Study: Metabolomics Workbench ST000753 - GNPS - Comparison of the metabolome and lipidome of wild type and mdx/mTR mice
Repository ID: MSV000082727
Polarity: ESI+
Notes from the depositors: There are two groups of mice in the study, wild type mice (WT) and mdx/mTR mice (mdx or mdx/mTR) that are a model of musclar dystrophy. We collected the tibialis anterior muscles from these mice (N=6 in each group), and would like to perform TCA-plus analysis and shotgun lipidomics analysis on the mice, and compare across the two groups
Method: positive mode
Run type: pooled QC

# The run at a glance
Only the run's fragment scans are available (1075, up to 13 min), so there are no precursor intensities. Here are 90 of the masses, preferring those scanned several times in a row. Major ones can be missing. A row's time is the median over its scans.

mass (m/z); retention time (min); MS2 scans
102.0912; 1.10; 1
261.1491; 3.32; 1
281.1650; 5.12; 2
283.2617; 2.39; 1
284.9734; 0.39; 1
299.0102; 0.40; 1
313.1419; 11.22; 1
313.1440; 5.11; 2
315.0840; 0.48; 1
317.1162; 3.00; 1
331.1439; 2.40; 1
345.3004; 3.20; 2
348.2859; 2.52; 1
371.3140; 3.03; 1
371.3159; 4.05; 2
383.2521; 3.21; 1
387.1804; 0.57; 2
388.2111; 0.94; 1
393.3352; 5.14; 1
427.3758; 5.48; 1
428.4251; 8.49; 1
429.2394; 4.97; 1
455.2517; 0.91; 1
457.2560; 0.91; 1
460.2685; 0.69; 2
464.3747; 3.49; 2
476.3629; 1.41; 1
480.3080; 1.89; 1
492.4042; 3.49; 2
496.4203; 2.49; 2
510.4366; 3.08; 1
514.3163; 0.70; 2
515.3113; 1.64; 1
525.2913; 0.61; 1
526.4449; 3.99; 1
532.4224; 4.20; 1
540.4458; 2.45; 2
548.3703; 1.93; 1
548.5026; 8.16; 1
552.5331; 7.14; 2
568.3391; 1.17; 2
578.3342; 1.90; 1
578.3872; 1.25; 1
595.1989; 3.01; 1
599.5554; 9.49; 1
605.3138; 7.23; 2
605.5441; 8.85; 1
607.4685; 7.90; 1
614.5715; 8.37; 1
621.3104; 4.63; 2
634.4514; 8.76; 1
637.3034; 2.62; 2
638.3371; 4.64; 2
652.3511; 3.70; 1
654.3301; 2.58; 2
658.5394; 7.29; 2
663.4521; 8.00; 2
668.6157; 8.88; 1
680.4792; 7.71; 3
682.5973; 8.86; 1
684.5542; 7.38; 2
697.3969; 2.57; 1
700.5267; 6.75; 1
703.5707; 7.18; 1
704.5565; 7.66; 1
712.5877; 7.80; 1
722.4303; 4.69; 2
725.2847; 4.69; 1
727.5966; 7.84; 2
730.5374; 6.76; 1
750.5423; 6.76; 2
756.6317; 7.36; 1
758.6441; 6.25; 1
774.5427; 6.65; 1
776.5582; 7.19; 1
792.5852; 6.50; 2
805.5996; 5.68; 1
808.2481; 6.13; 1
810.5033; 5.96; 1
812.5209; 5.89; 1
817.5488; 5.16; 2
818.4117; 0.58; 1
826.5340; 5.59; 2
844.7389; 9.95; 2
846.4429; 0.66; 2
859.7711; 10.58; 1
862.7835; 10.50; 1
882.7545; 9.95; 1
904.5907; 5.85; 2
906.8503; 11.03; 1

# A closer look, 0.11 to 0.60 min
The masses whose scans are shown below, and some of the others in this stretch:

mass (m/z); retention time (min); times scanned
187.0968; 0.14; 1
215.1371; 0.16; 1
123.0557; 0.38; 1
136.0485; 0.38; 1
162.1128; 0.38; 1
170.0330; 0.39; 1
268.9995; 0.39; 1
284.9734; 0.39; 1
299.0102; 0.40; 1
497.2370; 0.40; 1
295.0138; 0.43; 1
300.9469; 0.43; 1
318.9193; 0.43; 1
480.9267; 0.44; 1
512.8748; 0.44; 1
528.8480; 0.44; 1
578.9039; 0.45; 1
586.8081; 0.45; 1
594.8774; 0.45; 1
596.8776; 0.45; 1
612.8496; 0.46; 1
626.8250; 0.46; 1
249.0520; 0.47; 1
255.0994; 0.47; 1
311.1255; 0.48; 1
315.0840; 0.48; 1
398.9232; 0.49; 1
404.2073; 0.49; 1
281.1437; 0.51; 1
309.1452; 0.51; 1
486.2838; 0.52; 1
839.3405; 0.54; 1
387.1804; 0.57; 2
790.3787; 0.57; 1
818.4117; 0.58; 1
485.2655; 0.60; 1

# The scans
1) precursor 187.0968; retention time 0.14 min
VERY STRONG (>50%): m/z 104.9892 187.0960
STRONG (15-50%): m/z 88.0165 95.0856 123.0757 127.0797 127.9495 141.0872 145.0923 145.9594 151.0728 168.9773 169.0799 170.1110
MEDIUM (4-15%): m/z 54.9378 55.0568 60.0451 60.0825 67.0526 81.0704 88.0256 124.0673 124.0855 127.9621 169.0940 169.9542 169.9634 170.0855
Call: Tentative composition C9H15O4+. The call may need more than this one scan.

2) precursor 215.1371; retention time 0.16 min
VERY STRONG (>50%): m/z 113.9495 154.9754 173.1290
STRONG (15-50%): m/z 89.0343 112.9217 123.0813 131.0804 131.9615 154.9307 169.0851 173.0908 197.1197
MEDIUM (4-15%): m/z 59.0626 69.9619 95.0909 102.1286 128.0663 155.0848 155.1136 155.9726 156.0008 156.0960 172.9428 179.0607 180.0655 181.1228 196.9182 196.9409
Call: Peaks explained: 173.1290 C8H17N2O2+, 173.0908 C7H13N2O3+, 169.0851 C9H13O3+, 131.0804 C5H11N2O2+, 89.0343 C2H5N2O2+. Tentative composition C10H19N2O3+.

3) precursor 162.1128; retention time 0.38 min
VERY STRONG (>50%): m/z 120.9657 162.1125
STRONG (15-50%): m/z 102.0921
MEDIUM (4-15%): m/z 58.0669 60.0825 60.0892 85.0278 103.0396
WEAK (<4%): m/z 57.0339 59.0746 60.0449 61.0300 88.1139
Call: Fragment formulas: 102.0921 C5H12NO+, 85.0278 C4H5O2+. The ion is C7H16NO3+.

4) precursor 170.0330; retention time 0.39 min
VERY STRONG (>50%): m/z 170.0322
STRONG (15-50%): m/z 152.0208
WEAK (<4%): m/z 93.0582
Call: [M+K]+ of C4H9N3O2; best candidate, uncertain: Creatine, CN(CC(=O)O)C(=N)N. This ion alone may not settle the call. Estimated probability 0.54.

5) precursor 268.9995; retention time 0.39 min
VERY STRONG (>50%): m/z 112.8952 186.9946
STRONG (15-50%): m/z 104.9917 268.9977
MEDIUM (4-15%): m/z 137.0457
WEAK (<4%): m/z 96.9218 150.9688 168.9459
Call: Probably not a sample metabolite as such: salt cluster ion, C6H9O6Na4+. Estimated probability 0.89.

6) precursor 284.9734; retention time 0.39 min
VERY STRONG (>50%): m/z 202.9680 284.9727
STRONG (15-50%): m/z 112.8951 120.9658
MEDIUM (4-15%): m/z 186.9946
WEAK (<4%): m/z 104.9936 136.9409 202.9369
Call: Reads as inorganic or metal-containing ion. Estimated probability 0.80.

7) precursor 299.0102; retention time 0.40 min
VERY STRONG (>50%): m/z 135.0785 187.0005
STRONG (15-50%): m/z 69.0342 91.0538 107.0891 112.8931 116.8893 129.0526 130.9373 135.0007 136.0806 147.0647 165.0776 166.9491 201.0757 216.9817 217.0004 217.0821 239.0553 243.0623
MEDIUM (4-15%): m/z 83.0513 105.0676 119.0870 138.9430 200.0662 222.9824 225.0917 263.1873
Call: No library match. No formula scored well. By mass alone: 91.0538 C7H7+, 69.0342 C4H5O+.

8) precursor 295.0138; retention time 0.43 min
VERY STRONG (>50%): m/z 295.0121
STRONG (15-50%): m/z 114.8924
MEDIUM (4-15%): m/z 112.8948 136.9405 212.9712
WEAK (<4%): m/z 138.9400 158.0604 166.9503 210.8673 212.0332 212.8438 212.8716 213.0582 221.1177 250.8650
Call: Reads as inorganic or metal-containing ion. Estimated probability 0.80.

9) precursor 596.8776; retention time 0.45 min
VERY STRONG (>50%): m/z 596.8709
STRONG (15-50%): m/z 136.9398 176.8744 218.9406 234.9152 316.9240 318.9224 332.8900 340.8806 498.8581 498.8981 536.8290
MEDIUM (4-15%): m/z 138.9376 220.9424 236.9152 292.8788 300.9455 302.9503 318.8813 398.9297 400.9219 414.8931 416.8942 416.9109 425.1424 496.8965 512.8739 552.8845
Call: Reads as inorganic or metal-containing ion. Estimated probability 0.80.

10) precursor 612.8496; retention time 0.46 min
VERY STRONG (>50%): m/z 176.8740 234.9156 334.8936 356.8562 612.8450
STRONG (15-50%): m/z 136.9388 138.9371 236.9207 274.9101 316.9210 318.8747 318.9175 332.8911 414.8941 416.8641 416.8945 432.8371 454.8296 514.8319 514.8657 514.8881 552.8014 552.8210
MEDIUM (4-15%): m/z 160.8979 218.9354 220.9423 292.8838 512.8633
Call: Reads as inorganic or metal-containing ion. Estimated probability 0.65.

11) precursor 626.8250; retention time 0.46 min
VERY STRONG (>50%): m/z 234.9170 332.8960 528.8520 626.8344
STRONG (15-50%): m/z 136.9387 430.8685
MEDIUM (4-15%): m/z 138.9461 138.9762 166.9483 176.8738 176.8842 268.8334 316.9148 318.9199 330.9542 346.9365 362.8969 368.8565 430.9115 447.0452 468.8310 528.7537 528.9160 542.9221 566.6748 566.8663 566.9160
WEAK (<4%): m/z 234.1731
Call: Reads as inorganic or metal-containing ion. Estimated probability 0.80.

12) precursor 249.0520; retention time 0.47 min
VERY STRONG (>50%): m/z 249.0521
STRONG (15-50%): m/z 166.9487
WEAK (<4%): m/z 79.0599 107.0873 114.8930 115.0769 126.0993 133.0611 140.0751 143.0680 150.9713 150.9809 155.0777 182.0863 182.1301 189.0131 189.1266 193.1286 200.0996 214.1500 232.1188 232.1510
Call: Reads as inorganic or metal-containing ion. Estimated probability 0.80.

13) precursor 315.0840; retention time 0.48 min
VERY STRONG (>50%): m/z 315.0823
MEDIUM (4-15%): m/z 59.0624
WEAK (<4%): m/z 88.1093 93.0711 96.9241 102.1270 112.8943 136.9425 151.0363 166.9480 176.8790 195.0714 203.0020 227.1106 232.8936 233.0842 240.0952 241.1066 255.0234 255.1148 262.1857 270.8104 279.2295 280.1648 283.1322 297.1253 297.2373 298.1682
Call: Tentative composition C12H20KO7+. This ion alone may not settle the call.

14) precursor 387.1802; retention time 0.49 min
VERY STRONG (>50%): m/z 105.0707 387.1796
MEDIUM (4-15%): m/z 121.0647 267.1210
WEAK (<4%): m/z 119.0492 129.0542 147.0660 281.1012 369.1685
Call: Fragments: 267.1210 C14H19O5+, 121.0647 C8H9O+. Likely formula C22H26O6 ([M+H]+, ion C22H27O6+).

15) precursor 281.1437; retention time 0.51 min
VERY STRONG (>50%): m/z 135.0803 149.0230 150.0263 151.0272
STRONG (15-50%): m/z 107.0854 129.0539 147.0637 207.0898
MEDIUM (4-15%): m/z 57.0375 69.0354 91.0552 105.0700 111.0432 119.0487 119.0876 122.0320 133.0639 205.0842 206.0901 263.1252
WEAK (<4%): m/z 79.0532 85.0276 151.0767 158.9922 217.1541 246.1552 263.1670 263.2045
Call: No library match. No formula scored well.

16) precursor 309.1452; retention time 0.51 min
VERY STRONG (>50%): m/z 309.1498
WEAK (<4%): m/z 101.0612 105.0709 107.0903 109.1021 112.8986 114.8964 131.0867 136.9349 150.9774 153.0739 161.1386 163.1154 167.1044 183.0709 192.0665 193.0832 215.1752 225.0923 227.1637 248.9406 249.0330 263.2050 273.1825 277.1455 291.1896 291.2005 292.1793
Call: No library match. No formula scored well.

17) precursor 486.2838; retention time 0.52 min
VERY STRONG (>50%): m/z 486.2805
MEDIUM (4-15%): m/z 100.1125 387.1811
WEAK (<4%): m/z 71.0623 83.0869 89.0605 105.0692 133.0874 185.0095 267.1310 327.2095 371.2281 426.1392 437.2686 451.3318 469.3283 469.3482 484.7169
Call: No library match. Tentative formulas, best first: C28H40NO6+, score 0.21. By mass alone: 105.0692 C8H9+, 100.1125 C6H14N+.

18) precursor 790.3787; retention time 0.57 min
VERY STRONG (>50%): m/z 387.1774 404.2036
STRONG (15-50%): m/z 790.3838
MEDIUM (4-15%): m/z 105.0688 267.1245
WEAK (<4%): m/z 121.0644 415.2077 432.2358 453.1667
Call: Appears at about the same time as scan 14, and the two masses fit one molecule, C22H26O6, as [M+H]+ there and [2M+NH4]+ here. So this ion is probably C44H56NO12+.

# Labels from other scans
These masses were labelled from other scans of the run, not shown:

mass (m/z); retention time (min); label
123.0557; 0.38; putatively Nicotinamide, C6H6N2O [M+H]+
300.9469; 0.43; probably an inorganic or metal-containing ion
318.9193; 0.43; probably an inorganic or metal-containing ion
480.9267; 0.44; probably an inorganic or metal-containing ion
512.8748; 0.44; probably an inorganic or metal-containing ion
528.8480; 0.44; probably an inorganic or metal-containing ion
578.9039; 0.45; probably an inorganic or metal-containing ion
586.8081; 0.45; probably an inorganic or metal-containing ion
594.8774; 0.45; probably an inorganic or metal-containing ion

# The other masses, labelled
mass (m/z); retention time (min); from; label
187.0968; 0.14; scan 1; tentatively C9H15O4+
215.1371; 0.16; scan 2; tentatively C10H19N2O3+
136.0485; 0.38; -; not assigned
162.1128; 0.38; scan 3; probably C7H16NO3+
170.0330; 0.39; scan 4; tentatively Creatine, C4H9N3O2 [M+K]+
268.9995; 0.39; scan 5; probably a salt cluster ion
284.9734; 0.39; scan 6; probably an inorganic or metal-containing ion
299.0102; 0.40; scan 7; not assigned
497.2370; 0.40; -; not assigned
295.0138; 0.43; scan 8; probably an inorganic or metal-containing ion
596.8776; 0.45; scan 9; probably an inorganic or metal-containing ion
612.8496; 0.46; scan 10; probably an inorganic or metal-containing ion
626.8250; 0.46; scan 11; probably an inorganic or metal-containing ion
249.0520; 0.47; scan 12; probably an inorganic or metal-containing ion
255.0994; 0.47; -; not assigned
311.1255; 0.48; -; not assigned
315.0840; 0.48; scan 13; tentatively C12H20KO7+
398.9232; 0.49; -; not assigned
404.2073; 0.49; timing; probably [M+NH4]+ of the molecule that gives 387.1804 (C22H26O6)
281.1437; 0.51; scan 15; not assigned
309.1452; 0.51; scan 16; not assigned
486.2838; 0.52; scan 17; not assigned
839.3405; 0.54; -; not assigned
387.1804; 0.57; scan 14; probably C22H26O6 [M+H]+
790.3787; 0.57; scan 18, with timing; probably [2M+NH4]+ of the molecule that gives 387.1804 (C22H26O6)
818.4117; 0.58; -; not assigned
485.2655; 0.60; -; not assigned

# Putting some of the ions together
- At 0.57 min, 3 masses probably come from one molecule, C22H26O6: 387.1804 [M+H]+, 404.2073 [M+NH4]+ and 790.3787 [2M+NH4]+.